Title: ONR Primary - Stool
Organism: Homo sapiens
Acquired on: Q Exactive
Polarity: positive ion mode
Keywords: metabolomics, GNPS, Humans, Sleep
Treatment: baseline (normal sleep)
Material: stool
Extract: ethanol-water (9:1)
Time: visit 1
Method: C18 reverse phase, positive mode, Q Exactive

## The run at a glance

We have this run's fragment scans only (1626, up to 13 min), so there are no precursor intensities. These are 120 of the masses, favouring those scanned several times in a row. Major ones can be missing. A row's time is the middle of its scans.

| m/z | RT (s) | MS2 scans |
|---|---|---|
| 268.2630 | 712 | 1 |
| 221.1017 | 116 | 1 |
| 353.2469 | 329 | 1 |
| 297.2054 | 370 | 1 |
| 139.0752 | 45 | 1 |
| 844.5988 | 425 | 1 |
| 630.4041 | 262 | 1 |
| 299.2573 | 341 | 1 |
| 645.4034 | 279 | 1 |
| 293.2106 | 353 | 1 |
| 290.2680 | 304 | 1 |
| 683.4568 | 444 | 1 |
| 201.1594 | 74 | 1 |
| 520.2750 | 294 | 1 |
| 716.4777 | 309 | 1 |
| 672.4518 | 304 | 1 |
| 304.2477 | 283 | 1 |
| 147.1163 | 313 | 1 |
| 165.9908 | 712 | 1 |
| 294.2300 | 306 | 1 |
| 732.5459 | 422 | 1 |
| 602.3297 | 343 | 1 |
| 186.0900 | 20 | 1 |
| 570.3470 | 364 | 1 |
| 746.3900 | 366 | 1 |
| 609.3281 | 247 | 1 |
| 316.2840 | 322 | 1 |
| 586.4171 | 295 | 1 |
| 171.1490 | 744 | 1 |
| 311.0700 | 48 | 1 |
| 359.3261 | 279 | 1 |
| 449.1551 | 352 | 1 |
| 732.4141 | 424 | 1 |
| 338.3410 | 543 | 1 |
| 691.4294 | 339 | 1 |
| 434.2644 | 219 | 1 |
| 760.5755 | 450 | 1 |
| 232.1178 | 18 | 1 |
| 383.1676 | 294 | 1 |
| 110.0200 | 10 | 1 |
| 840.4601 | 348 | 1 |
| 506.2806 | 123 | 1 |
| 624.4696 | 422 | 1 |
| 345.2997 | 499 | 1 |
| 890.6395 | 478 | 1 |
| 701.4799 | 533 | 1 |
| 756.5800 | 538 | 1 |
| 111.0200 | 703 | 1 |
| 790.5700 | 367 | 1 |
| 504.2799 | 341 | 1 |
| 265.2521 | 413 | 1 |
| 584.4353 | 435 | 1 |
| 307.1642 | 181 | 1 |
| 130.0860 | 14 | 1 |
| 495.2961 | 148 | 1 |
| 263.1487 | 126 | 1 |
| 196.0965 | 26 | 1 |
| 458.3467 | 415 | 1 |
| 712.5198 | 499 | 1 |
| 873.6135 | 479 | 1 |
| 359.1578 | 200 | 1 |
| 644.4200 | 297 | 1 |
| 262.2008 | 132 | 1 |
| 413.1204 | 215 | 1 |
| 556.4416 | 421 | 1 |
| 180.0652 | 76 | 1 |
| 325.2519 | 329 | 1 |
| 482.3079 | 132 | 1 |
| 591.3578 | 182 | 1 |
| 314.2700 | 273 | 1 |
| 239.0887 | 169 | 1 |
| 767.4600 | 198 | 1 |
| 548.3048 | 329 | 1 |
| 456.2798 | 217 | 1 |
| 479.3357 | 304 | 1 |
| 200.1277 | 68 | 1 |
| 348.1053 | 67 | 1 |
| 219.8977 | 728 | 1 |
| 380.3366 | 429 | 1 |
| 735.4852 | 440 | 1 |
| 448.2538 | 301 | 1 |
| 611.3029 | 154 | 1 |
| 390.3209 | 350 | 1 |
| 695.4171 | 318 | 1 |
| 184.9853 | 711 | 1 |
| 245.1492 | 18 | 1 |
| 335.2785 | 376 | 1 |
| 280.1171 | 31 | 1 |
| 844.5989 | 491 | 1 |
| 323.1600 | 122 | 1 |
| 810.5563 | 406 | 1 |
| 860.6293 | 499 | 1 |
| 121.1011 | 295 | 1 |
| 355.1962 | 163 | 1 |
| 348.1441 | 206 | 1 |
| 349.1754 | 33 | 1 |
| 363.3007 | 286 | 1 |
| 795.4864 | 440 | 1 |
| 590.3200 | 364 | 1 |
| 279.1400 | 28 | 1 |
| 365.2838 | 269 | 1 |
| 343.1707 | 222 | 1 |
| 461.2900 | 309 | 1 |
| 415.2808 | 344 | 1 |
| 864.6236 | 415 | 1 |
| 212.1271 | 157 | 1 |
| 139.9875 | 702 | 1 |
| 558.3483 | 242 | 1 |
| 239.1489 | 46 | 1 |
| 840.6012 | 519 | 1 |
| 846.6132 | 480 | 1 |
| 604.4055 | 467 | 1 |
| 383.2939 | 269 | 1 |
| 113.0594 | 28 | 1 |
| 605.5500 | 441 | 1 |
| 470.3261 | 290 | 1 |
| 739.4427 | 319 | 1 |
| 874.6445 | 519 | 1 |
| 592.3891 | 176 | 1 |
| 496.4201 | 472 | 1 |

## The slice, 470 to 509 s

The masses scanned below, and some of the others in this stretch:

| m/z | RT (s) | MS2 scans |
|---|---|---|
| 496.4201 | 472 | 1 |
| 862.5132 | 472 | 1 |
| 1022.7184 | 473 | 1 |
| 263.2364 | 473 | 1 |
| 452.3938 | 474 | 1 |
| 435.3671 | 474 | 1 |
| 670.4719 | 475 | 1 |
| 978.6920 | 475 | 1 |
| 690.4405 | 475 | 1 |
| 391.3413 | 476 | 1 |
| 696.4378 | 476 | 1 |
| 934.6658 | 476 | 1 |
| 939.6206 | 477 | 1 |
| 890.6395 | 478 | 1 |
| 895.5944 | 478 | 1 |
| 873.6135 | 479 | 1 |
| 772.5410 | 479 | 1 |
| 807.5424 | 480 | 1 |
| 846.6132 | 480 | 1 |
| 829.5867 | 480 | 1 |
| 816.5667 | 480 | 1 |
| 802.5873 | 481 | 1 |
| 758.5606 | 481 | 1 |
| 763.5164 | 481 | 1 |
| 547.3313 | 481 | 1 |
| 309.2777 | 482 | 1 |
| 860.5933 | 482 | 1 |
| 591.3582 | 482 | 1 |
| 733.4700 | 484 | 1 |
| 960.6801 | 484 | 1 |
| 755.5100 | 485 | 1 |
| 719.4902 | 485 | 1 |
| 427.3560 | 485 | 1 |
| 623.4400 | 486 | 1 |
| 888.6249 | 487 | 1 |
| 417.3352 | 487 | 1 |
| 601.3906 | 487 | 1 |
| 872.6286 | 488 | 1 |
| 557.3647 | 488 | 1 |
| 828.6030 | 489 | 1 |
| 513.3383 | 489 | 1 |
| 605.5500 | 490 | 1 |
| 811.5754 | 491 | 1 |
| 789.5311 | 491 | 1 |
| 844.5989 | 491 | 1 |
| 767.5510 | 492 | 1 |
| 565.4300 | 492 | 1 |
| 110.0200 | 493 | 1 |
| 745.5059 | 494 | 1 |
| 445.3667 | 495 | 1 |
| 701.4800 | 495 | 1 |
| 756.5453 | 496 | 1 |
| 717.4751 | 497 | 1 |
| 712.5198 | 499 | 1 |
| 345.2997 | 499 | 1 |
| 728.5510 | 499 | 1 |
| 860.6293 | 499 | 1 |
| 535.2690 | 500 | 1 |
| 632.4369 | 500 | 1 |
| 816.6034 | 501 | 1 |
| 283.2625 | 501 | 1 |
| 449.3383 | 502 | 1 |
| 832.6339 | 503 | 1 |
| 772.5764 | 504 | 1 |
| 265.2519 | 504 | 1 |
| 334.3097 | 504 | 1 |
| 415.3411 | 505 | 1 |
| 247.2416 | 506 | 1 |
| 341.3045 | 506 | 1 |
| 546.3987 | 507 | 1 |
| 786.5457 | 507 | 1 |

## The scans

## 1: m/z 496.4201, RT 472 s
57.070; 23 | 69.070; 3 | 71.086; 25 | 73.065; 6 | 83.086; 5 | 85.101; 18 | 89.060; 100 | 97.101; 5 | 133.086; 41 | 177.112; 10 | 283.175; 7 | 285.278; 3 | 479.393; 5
Ion C26H58NO7+, likely [M+NH4]+ of C26H54O7; structure open.
Ranked candidates for C26H54O7 [M+NH4]+: 3,6,9,12,15,18-Hexaoxadotriacontan-1-ol, CCCCCCCCCCCCCCOCCOCCOCCOCCOCCOCCO 53%; not listed 47%
Peak formulas, by exact mass: 57.070 C4H9+; 71.086 C5H11+; 73.065 C4H9O+; 83.086 C6H11+; 85.101 C6H13+; 97.101 C7H13+; 283.175 C12H27O7+; 479.393 C26H55O7+

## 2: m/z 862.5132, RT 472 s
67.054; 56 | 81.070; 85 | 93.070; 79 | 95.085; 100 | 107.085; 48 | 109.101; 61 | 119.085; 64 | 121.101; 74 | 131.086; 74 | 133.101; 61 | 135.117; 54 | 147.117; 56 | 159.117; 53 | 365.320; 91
Ion C43H76NO16+, likely [M+NH4]+ of C43H72O16; structure open.
Peak formulas, by exact mass: 67.054 C5H7+; 81.070 C6H9+; 93.070 C7H9+; 95.085 C7H11+; 107.085 C8H11+; 109.101 C8H13+; 119.085 C9H11+; 121.101 C9H13+; 131.086 C10H11+; 135.117 C10H15+; 147.117 C11H15+; 159.117 C12H15+; 365.320 C27H41+

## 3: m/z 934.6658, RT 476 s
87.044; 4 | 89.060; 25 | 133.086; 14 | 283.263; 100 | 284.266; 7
[M+NH4]+ of C46H92O17; probably CCCCCCCCCCCCCCCC(=O)OCCOCCOCCOCCOCCOCCOCCOCCOCCOCCOCCOCCOCCOCCOCCO or a near isomer.
Peak formulas, by exact mass: 87.044 C4H7O2+; 89.060 C4H9O2+; 283.263 C18H35O2+

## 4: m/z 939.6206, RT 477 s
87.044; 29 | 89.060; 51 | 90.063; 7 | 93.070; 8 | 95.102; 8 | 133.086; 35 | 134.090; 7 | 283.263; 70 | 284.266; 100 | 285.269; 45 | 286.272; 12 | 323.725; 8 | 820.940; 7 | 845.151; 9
Elutes with scan 3, and together they fit one molecule, C46H92O17, as [M+NH4]+ there and [M+Na]+ here. So this ion is probably C46H92NaO17+.
Peak formulas, by exact mass: 87.044 C4H7O2+; 89.060 C4H9O2+; 93.070 C7H9+; 283.263 C18H35O2+

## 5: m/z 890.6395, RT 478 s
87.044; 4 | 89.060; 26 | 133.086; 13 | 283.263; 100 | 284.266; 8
[M+NH4]+ of C44H88O16; probably CCCCCCCCCCCCCCCC(=O)OCCOCCOCCOCCOCCOCCOCCOCCOCCOCCOCCOCCOCCOCCO or a near isomer.
Peak formulas, by exact mass: 89.060 C4H9O2+; 283.263 C18H35O2+

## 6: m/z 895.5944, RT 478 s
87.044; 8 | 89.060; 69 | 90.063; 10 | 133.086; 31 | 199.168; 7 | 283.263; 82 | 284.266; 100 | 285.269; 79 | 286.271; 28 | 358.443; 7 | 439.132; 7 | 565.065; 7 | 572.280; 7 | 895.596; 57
Elutes with scan 5, and the two masses fit one molecule, C44H88O16, as [M+NH4]+ there and [M+Na]+ here. So this ion is probably C44H88NaO16+.

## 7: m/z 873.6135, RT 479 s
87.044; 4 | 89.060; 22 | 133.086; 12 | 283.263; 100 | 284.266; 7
Elutes with scan 5, and the two masses fit one molecule, C44H88O16, as [M+NH4]+ there and [M+H]+ here. [M+H]+ of C44H88O16; a weak lead is CCCCCCCCCCCCCCCC(=O)OCCOCCOCCOCCOCCOCCOCCOCCOCCOCCOCCOCCOCCOCCO or something close to it.
Peak formulas, by exact mass: 87.044 C4H7O2+; 89.060 C4H9O2+; 283.263 C18H35O2+

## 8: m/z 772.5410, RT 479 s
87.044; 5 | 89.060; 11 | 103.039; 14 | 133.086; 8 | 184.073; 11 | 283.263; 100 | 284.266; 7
[M+NH4]+ of C38H74O14; probably CCCCCCCCCCCCCCCC(=O)OCCOCCOCCOCCOCCOCCOCCOCCOCCOCCOCC(=O)O or a near isomer.
Peak formulas, by exact mass: 87.044 C4H7O2+; 89.060 C4H9O2+; 103.039 C4H7O3+; 283.263 C18H35O2+

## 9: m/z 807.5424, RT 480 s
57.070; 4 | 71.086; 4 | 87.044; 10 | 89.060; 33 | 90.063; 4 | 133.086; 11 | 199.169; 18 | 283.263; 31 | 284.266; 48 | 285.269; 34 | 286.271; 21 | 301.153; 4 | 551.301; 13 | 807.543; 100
The ion is C40H80NaO14+. This ion alone may not settle the call.

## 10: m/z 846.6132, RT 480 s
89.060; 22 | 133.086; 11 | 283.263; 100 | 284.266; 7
[M+NH4]+ of C42H84O15; probably CCCCCCCCCCCCCCCC(=O)OCCOCCOCCOCCOCCOCCOCCOCCOCCOCCOCCOCCOCCO or a near isomer. Class: Fatty Acyls.
Peak formulas, by exact mass: 89.060 C4H9O2+; 283.263 C18H35O2+

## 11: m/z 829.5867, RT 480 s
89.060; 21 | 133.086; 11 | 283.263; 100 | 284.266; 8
Elutes with scan 10, and together they fit one molecule, C42H84O15, as [M+NH4]+ there and [M+H]+ here. [M+H]+ of C42H84O15; a weak lead is CCCCCCCCCCCCCCCC(=O)OCCOCCOCCOCCOCCOCCOCCOCCOCCOCCOCCOCCOCCO or something close to it.
Peak formulas, by exact mass: 89.060 C4H9O2+; 283.263 C18H35O2+

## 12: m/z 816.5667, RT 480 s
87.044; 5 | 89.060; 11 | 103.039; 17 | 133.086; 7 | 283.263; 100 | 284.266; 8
[M+NH4]+ of C40H78O15; a weak lead is CCCCCCCCCCCCCCCC(=O)OCCOCCOCCOCCOCCOCCOCCOCCOCCOCCOCCOCC(=O)O or something close to it.
Peak formulas, by exact mass: 87.044 C4H7O2+; 89.060 C4H9O2+; 103.039 C4H7O3+; 283.263 C18H35O2+

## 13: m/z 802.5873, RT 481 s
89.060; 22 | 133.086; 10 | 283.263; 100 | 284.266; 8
[M+NH4]+ of C40H80O14; probably CCCCCCCCCCCCCCCC(=O)OCCOCCOCCOCCOCCOCCOCCOCCOCCOCCOCCOCCO or a near isomer. Class: Fatty Acyls.
Peak formulas, by exact mass: 89.060 C4H9O2+; 283.263 C18H35O2+

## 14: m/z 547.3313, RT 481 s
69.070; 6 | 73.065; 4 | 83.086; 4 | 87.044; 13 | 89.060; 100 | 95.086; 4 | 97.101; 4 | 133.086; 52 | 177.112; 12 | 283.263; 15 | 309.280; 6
[M+H]+ of C24H50O13; probably dodecaethylene glycol, OCCOCCOCCOCCOCCOCCOCCOCCOCCOCCOCCOCCO or a near isomer. Class: Organooxygen compounds.
Ranked candidates for C24H50O13 [M+H]+: dodecaethylene glycol, OCCOCCOCCOCCOCCOCCOCCOCCOCCOCCOCCOCCO 41%; not listed 59%
Peak formulas, by exact mass: 69.070 C5H9+; 87.044 C4H7O2+; 89.060 C4H9O2+; 177.112 C8H17O4+; 283.263 C18H35O2+

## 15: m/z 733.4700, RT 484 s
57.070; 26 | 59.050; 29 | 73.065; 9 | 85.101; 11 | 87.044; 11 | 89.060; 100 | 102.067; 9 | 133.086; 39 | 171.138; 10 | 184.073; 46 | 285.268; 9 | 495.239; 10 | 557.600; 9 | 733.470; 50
Low-mass fragments fit 171.138 C10H19O2+, 89.060 C4H9O2+, 87.044 C4H7O2+, 85.101 C6H13+, 73.065 C4H9O+, 59.050 C3H7O+, 57.070 C4H9+. Commonly read as 89.060 (polyethylene glycol unit), though other structures fit.

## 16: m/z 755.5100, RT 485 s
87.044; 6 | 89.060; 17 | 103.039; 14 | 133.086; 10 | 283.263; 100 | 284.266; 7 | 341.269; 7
[M+H]+ of C38H74O14; a weak lead is CCCCCCCCCCCCCCCC(=O)OCCOCCOCCOCCOCCOCCOCCOCCOCCOCCOCC(=O)O or something close to it.
Peak formulas, by exact mass: 87.044 C4H7O2+; 89.060 C4H9O2+; 103.039 C4H7O3+; 283.263 C18H35O2+; 341.269 C20H37O4+

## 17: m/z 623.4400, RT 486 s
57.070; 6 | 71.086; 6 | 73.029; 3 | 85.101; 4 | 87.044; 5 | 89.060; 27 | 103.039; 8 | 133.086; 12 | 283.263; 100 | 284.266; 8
Low-mass fragments fit 103.039 C4H7O3+, 89.060 C4H9O2+, 87.044 C4H7O2+, 71.086 C5H11+, 57.070 C4H9+. Commonly read as 89.060 (polyethylene glycol unit), though other structures fit.

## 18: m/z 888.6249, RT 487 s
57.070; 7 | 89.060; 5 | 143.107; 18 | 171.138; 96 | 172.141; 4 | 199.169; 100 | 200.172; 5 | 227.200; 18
Ion C44H90NO16+, likely [M+NH4]+ of C44H86O16; structure open.
Peak formulas, by exact mass: 57.070 C4H9+; 89.060 C4H9O2+; 143.107 C8H15O2+; 171.138 C10H19O2+; 199.169 C12H23O2+; 227.200 C14H27O2+

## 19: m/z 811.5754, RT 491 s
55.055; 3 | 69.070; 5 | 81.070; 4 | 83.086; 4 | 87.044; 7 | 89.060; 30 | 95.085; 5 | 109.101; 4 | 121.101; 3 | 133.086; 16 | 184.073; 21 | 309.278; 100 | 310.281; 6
[M+H]+ of C42H82O14; a weak lead is CCCCCCCCC=CCCCCCCCC(=O)OCCOCCOCCOCCOCCOCCOCCOCCOCCOCCOCCOCCO or something close to it.
Peak formulas, by exact mass: 69.070 C5H9+; 81.070 C6H9+; 83.086 C6H11+; 87.044 C4H7O2+; 89.060 C4H9O2+; 95.085 C7H11+; 309.278 C20H37O2+

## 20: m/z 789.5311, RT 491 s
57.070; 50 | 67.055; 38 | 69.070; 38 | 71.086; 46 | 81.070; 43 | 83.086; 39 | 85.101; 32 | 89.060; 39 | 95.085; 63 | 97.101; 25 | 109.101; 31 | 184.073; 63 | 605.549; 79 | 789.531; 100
Low-mass fragments fit 109.101 C8H13+, 97.101 C7H13+, 95.085 C7H11+, 89.060 C4H9O2+, 85.101 C6H13+, 83.086 C6H11+, 81.070 C6H9+, 71.086 C5H11+, 69.070 C5H9+, 67.055 C5H7+, 57.070 C4H9+. Commonly read as 89.060 (polyethylene glycol unit), though other structures fit.

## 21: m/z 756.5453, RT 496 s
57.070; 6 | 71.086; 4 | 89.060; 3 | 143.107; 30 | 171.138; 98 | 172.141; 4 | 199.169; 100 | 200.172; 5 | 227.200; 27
[M+NH4]+ of C38H74O13; best candidate, uncertain: CCCCCCCCCC(=O)OCCOCCOCCOCCOCCOCCOCCOCCOCCOCCOC(=O)CCCCCCC.
Ranked candidates for C38H74O13 [M+NH4]+: CCCCCCCCCC(=O)OCCOCCOCCOCCOCCOCCOCCOCCOCCOCCOC(=O)CCCCCCC 53%; CCCCCCCCCCCC(=O)OCCOCCOCCOCCOCCOCCOCCOCCOCCOCCOC(=O)CCCCC 9%; CCCCCCCCCC(=O)OCCOCCOCCOCCOCCOCCOCCOCCOCCOCCOC(=O)C(CC)CCCC 9%; not listed 29%
Peak formulas, by exact mass: 57.070 C4H9+; 71.086 C5H11+; 143.107 C8H15O2+; 171.138 C10H19O2+; 199.169 C12H23O2+; 227.200 C14H27O2+

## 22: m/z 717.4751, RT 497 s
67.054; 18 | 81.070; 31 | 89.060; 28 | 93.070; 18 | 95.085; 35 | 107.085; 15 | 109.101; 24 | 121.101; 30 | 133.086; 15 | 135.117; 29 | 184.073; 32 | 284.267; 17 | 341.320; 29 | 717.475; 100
Low-mass fragments fit 135.117 C10H15+, 121.101 C9H13+, 109.101 C8H13+, 107.085 C8H11+, 95.085 C7H11+, 93.070 C7H9+, 89.060 C4H9O2+, 81.070 C6H9+, 67.054 C5H7+. Commonly read as 89.060 (polyethylene glycol unit), though other structures fit.

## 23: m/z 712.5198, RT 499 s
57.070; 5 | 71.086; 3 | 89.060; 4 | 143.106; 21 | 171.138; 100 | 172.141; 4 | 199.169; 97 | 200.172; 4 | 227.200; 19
[M+NH4]+ of C36H70O12; best candidate, uncertain: CCCCCCCCCC(=O)OCCOCCOCCOCCOCCOCCOCCOCCOCCOC(=O)CCCCCCC.
Ranked candidates for C36H70O12 [M+NH4]+: CCCCCCCCCC(=O)OCCOCCOCCOCCOCCOCCOCCOCCOCCOC(=O)CCCCCCC 67%; CCCCCCCCCC(=O)OCCOCCOCCOCCOCCOCCOCCOCCOCCOC(=O)C(CC)CCCC 14%; CCCCCCCCCCCC(=O)OCCOCCOCCOCCOCCOCCOCCOCCOCCOC(=O)CCCCC 3%; not listed 16%
Peak formulas, by exact mass: 57.070 C4H9+; 143.106 C8H15O2+; 171.138 C10H19O2+; 199.169 C12H23O2+; 227.200 C14H27O2+

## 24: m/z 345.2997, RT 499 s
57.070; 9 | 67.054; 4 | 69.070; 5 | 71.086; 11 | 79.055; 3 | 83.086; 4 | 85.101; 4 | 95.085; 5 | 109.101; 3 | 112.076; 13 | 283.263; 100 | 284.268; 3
Ion C20H41O4+, likely [M+H]+ of C20H40O4; structure open.
Ranked candidates for C20H40O4 [M+H]+: 2-(2-hydroxyethoxy)ethyl hexadecanoate, CCCCCCCCCCCCCCCC(=O)OCCOCCO 53%; not listed 47%
Peak formulas, by exact mass: 57.070 C4H9+; 67.054 C5H7+; 69.070 C5H9+; 71.086 C5H11+; 85.101 C6H13+; 95.085 C7H11+; 283.263 C18H35O2+

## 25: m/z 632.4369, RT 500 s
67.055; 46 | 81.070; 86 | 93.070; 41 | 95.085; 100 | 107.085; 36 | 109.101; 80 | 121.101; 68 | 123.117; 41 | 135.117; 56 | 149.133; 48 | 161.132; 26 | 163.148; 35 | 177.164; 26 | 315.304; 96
Low-mass fragments fit 163.148 C12H19+, 161.132 C12H17+, 149.133 C11H17+, 135.117 C10H15+, 123.117 C9H15+, 121.101 C9H13+, 109.101 C8H13+, 107.085 C8H11+, 95.085 C7H11+, 93.070 C7H9+, 81.070 C6H9+, 67.055 C5H7+. Candidate ion formulas, none certain: C33H62NO10+, score 0.32.

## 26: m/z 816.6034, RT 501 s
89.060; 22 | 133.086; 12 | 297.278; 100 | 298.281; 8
Ion C41H86NO14+, likely [M+NH4]+ of C41H82O14; structure open.
Ranked candidates for C41H82O14 [M+NH4]+: CCCCCCCCCCCCCCCCC(=O)OCCOCCOCCOCCOCCOCCOCCOCCOCCOCCOCCOCCO (in silico) 19%; not listed 81%
Peak formulas, by exact mass: 89.060 C4H9O2+; 297.278 C19H37O2+

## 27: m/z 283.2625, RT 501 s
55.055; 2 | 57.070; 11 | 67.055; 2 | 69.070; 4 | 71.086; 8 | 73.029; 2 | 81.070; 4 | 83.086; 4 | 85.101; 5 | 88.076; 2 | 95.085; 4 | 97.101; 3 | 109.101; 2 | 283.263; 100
The ion is C18H35O2+.
Peak formulas, by exact mass: 55.055 C4H7+; 57.070 C4H9+; 67.055 C5H7+; 69.070 C5H9+; 71.086 C5H11+; 73.029 C3H5O2+; 81.070 C6H9+; 83.086 C6H11+; 85.101 C6H13+; 95.085 C7H11+; 97.101 C7H13+; 109.101 C8H13+; 283.263 C18H35O2+ precursor

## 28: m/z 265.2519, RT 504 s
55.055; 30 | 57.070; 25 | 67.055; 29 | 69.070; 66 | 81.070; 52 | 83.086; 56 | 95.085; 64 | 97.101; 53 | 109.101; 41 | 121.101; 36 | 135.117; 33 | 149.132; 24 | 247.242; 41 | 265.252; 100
[M+H-H2O]+ of FA 18:1, C18H34O2; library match, given at the level the spectrum supports.
Peak formulas, by exact mass: 55.055 C4H7+; 57.070 C4H9+; 67.055 C5H7+; 69.070 C5H9+; 81.070 C6H9+; 83.086 C6H11+; 95.085 C7H11+; 97.101 C7H13+; 109.101 C8H13+; 121.101 C9H13+; 135.117 C10H15+; 149.132 C11H17+; 247.242 C18H31+; 265.252 C18H33O+ precursor

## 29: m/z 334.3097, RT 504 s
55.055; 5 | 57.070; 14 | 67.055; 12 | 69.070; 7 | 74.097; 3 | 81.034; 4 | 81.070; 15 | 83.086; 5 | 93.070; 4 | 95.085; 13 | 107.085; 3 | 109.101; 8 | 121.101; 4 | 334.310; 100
The ion is C22H40NO+.
Peak formulas, by exact mass: 55.055 C4H7+; 57.070 C4H9+; 67.055 C5H7+; 69.070 C5H9+; 74.097 C4H12N+; 81.034 C5H5O+; 81.070 C6H9+; 83.086 C6H11+; 93.070 C7H9+; 95.085 C7H11+; 107.085 C8H11+; 109.101 C8H13+; 121.101 C9H13+; 334.310 C22H40NO+ precursor

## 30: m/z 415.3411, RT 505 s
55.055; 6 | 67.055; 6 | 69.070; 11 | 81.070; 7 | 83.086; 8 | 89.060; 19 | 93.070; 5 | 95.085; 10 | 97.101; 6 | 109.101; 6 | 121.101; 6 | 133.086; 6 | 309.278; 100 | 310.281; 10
[M+H]+ of C24H46O5; a weak lead is 2-[2-(2-hydroxyethoxy)ethoxy]ethyl (Z)-octadec-9-enoate, CCCCCCCCC=CCCCCCCCC(=O)OCCOCCOCCO or something close to it. Class: Fatty Acyls.
Peak formulas, by exact mass: 55.055 C4H7+; 67.055 C5H7+; 69.070 C5H9+; 81.070 C6H9+; 83.086 C6H11+; 93.070 C7H9+; 95.085 C7H11+; 97.101 C7H13+; 109.101 C8H13+; 121.101 C9H13+; 309.278 C20H37O2+

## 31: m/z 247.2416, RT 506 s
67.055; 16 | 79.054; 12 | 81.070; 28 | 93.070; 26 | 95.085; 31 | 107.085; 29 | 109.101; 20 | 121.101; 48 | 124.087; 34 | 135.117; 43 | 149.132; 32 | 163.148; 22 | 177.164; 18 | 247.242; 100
Comes out with scan 28, and the two masses fit one molecule, C18H34O2, as [M+H-H2O]+ there and [M+H-2H2O]+ here. The ion is then C18H31+.
Peak formulas, by exact mass: 67.055 C5H7+; 79.054 C6H7+; 81.070 C6H9+; 93.070 C7H9+; 95.085 C7H11+; 107.085 C8H11+; 109.101 C8H13+; 121.101 C9H13+; 135.117 C10H15+; 149.132 C11H17+; 163.148 C12H19+; 177.164 C13H21+; 247.242 C18H31+ precursor

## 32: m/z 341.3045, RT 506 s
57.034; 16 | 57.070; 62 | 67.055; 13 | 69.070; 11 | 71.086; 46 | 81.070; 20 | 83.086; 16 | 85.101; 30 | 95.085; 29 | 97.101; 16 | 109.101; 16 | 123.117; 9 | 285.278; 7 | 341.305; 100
[M+H-H2O]+ of MG 18:0, C21H42O4.
Peak formulas, by exact mass: 57.034 C3H5O+; 57.070 C4H9+; 67.055 C5H7+; 69.070 C5H9+; 71.086 C5H11+; 81.070 C6H9+; 83.086 C6H11+; 85.101 C6H13+; 95.085 C7H11+; 97.101 C7H13+; 109.101 C8H13+; 123.117 C9H15+; 285.278 C18H37O2+; 341.305 C21H41O3+ precursor

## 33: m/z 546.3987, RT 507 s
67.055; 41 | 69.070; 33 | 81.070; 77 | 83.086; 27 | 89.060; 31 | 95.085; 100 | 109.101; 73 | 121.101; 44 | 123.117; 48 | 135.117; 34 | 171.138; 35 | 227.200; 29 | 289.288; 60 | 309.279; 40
Ion C29H56NO8+, likely [M+NH4]+ of C29H52O8; structure open.
Peak formulas, by exact mass: 67.055 C5H7+; 69.070 C5H9+; 81.070 C6H9+; 83.086 C6H11+; 95.085 C7H11+; 109.101 C8H13+; 121.101 C9H13+; 123.117 C9H15+; 135.117 C10H15+; 171.138 C10H19O2+; 227.200 C14H27O2+; 289.288 C21H37+; 309.279 C20H37O2+

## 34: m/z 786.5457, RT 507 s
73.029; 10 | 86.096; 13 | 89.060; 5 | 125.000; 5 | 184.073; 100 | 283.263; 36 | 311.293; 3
Low-mass fragments fit 86.096 C5H12N+, 73.029 C3H5O2+.

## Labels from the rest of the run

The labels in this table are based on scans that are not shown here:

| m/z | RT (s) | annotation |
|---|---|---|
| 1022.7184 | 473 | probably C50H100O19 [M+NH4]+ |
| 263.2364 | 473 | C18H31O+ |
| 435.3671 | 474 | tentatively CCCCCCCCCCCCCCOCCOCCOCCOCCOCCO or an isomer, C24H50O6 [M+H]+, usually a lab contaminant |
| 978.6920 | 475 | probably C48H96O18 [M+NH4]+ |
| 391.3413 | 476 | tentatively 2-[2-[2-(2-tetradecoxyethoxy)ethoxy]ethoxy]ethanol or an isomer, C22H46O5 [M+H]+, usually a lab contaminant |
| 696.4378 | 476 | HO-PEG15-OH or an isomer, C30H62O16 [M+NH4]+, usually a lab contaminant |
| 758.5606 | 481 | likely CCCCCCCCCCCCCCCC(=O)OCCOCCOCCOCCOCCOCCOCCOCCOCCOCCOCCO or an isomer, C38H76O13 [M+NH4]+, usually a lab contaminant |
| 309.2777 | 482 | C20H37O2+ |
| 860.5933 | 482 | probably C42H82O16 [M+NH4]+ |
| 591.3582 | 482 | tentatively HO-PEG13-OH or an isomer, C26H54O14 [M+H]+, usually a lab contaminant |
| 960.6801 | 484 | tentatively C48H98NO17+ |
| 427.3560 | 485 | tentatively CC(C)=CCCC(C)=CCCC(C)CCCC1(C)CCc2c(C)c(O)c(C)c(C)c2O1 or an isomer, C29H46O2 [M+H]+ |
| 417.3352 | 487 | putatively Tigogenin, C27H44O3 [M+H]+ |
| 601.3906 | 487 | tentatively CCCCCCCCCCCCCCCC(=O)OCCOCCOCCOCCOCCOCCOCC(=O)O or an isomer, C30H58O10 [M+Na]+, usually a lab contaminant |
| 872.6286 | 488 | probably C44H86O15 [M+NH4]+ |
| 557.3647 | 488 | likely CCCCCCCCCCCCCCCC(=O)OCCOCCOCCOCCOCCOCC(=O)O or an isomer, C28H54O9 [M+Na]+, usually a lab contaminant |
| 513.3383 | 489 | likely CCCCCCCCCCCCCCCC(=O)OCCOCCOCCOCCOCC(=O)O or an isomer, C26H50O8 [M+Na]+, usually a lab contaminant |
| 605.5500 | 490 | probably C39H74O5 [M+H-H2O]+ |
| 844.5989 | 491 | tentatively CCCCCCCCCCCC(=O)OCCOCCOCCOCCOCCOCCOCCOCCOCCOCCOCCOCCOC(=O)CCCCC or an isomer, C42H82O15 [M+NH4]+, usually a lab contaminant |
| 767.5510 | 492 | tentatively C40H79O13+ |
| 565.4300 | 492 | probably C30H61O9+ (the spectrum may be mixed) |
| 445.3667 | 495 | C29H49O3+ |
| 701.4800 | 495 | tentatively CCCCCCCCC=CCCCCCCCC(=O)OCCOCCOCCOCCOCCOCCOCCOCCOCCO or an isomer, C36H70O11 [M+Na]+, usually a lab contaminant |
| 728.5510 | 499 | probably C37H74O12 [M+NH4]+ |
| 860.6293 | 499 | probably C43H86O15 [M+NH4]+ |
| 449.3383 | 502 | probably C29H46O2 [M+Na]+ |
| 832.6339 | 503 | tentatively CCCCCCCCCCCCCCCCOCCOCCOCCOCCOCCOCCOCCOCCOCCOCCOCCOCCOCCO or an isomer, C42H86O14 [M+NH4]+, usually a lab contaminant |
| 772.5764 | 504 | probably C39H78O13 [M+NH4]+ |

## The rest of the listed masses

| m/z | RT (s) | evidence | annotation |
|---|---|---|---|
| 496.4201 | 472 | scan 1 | probably C26H54O7 [M+NH4]+ |
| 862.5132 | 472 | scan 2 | probably C43H72O16 [M+NH4]+ |
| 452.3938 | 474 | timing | probably [M+NH4]+ of the molecule that gives 435.3671 (tentatively CCCCCCCCCCCCCCOCCOCCOCCOCCOCCO or an isomer), usually a lab contaminant |
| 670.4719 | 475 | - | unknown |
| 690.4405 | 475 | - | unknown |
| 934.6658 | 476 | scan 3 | likely CCCCCCCCCCCCCCCC(=O)OCCOCCOCCOCCOCCOCCOCCOCCOCCOCCOCCOCCOCCOCCOCCO or an isomer, C46H92O17 [M+NH4]+, usually a lab contaminant |
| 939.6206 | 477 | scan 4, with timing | probably [M+Na]+ of the molecule that gives 934.6658 (C46H92O17), usually a lab contaminant |
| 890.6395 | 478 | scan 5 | likely CCCCCCCCCCCCCCCC(=O)OCCOCCOCCOCCOCCOCCOCCOCCOCCOCCOCCOCCOCCOCCO or an isomer, C44H88O16 [M+NH4]+, usually a lab contaminant |
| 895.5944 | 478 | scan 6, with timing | probably [M+Na]+ of the molecule that gives 890.6395 (C44H88O16), usually a lab contaminant |
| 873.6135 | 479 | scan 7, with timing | probably [M+H]+ of the molecule that gives 890.6395 (C44H88O16), usually a lab contaminant |
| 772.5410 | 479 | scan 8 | likely CCCCCCCCCCCCCCCC(=O)OCCOCCOCCOCCOCCOCCOCCOCCOCCOCCOCC(=O)O or an isomer, C38H74O14 [M+NH4]+, usually a lab contaminant |
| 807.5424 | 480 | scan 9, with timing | probably [M+Na]+ of the molecule that gives 802.5873 (C40H80O14), usually a lab contaminant |
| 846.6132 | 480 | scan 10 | likely CCCCCCCCCCCCCCCC(=O)OCCOCCOCCOCCOCCOCCOCCOCCOCCOCCOCCOCCOCCO or an isomer, C42H84O15 [M+NH4]+, usually a lab contaminant |
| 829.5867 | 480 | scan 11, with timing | probably [M+H]+ of the molecule that gives 846.6132 (C42H84O15), usually a lab contaminant |
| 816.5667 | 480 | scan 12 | tentatively CCCCCCCCCCCCCCCC(=O)OCCOCCOCCOCCOCCOCCOCCOCCOCCOCCOCCOCC(=O)O or an isomer, C40H78O15 [M+NH4]+, usually a lab contaminant |
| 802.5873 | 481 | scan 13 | likely CCCCCCCCCCCCCCCC(=O)OCCOCCOCCOCCOCCOCCOCCOCCOCCOCCOCCOCCO or an isomer, C40H80O14 [M+NH4]+, usually a lab contaminant |
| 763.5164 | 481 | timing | probably [M+Na]+ of the molecule that gives 758.5606 (C38H76O13), usually a lab contaminant |
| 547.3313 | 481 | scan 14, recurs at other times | likely dodecaethylene glycol or an isomer, C24H50O13 [M+H]+, usually a lab contaminant (perhaps background, or a peak's tail) |
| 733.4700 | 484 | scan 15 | unknown |
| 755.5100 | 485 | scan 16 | tentatively CCCCCCCCCCCCCCCC(=O)OCCOCCOCCOCCOCCOCCOCCOCCOCCOCCOCC(=O)O or an isomer, C38H74O14 [M+H]+, usually a lab contaminant |
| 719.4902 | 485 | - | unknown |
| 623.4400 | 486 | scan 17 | unknown |
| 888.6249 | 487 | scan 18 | probably C44H86O16 [M+NH4]+ |
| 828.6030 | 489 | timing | probably [M+NH4]+ of the molecule that gives 811.5754 (C42H82O14), usually a lab contaminant |
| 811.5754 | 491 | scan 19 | tentatively CCCCCCCCC=CCCCCCCCC(=O)OCCOCCOCCOCCOCCOCCOCCOCCOCCOCCOCCOCCO or an isomer, C42H82O14 [M+H]+, usually a lab contaminant |
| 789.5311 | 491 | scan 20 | unknown |
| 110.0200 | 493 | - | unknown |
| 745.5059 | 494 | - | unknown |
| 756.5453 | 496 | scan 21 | tentatively CCCCCCCCCC(=O)OCCOCCOCCOCCOCCOCCOCCOCCOCCOCCOC(=O)CCCCCCC, C38H74O13 [M+NH4]+, usually a lab contaminant |
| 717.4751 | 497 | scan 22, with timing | probably [M+Na]+ of the molecule that gives 712.5198 (C36H70O12), usually a lab contaminant |
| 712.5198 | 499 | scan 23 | tentatively CCCCCCCCCC(=O)OCCOCCOCCOCCOCCOCCOCCOCCOCCOC(=O)CCCCCCC, C36H70O12 [M+NH4]+, usually a lab contaminant |
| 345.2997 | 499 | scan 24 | probably C20H40O4 [M+H]+ |
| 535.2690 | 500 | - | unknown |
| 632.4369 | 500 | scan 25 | unknown |
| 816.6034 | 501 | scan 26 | probably C41H82O14 [M+NH4]+ |
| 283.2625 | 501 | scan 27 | C18H35O2+ |
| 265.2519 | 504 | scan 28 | putatively FA 18:1, C18H34O2 [M+H-H2O]+ |
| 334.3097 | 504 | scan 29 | C22H40NO+ |
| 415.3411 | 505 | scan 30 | tentatively 2-[2-(2-hydroxyethoxy)ethoxy]ethyl (Z)-octadec-9-enoate or an isomer, C24H46O5 [M+H]+, usually a lab contaminant |
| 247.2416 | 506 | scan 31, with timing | probably [M+H-2H2O]+ of the molecule that gives 265.2519 (putatively FA 18:1) |
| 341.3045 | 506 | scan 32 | MG 18:0, C21H42O4 [M+H-H2O]+ |
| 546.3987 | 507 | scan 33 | probably C29H52O8 [M+NH4]+ |
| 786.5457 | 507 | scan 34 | unknown |

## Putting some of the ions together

- At 474 s, 2 masses probably come from one molecule, tentatively CCCCCCCCCCCCCCOCCOCCOCCOCCOCCO or an isomer (C24H50O6), usually a lab contaminant: 435.3671 [M+H]+ and 452.3938 [M+NH4]+.
- At 476 s, 2 masses probably come from one molecule, likely CCCCCCCCCCCCCCCC(=O)OCCOCCOCCOCCOCCOCCOCCOCCOCCOCCOCCOCCOCCOCCOCCO or an isomer (C46H92O17), usually a lab contaminant: 934.6658 [M+NH4]+ and 939.6206 [M+Na]+.
- At 478 s, 3 masses probably come from one molecule, likely CCCCCCCCCCCCCCCC(=O)OCCOCCOCCOCCOCCOCCOCCOCCOCCOCCOCCOCCOCCOCCO or an isomer (C44H88O16), usually a lab contaminant: 890.6395 [M+NH4]+, 873.6135 [M+H]+ and 895.5944 [M+Na]+.
- At 480 s, 2 masses probably come from one molecule, likely CCCCCCCCCCCCCCCC(=O)OCCOCCOCCOCCOCCOCCOCCOCCOCCOCCOCCOCCOCCO or an isomer (C42H84O15), usually a lab contaminant: 846.6132 [M+NH4]+ and 829.5867 [M+H]+.
- At 481 s, 2 masses probably come from one molecule, likely CCCCCCCCCCCCCCCC(=O)OCCOCCOCCOCCOCCOCCOCCOCCOCCOCCOCCOCCO or an isomer (C40H80O14), usually a lab contaminant: 802.5873 [M+NH4]+ and 807.5424 [M+Na]+.
- At 481 s, 2 masses probably come from one molecule, likely CCCCCCCCCCCCCCCC(=O)OCCOCCOCCOCCOCCOCCOCCOCCOCCOCCOCCO or an isomer (C38H76O13), usually a lab contaminant: 758.5606 [M+NH4]+ and 763.5164 [M+Na]+.
- At 491 s, 2 masses probably come from one molecule, tentatively CCCCCCCCC=CCCCCCCCC(=O)OCCOCCOCCOCCOCCOCCOCCOCCOCCOCCOCCOCCO or an isomer (C42H82O14), usually a lab contaminant: 811.5754 [M+H]+ and 828.6030 [M+NH4]+.
- At 499 s, 2 masses probably come from one molecule, tentatively CCCCCCCCCC(=O)OCCOCCOCCOCCOCCOCCOCCOCCOCCOC(=O)CCCCCCC (C36H70O12), usually a lab contaminant: 712.5198 [M+NH4]+ and 717.4751 [M+Na]+.
- At 504 s, 2 masses probably come from one molecule, putatively FA 18:1 (C18H34O2): 265.2519 [M+H-H2O]+ and 247.2416 [M+H-2H2O]+.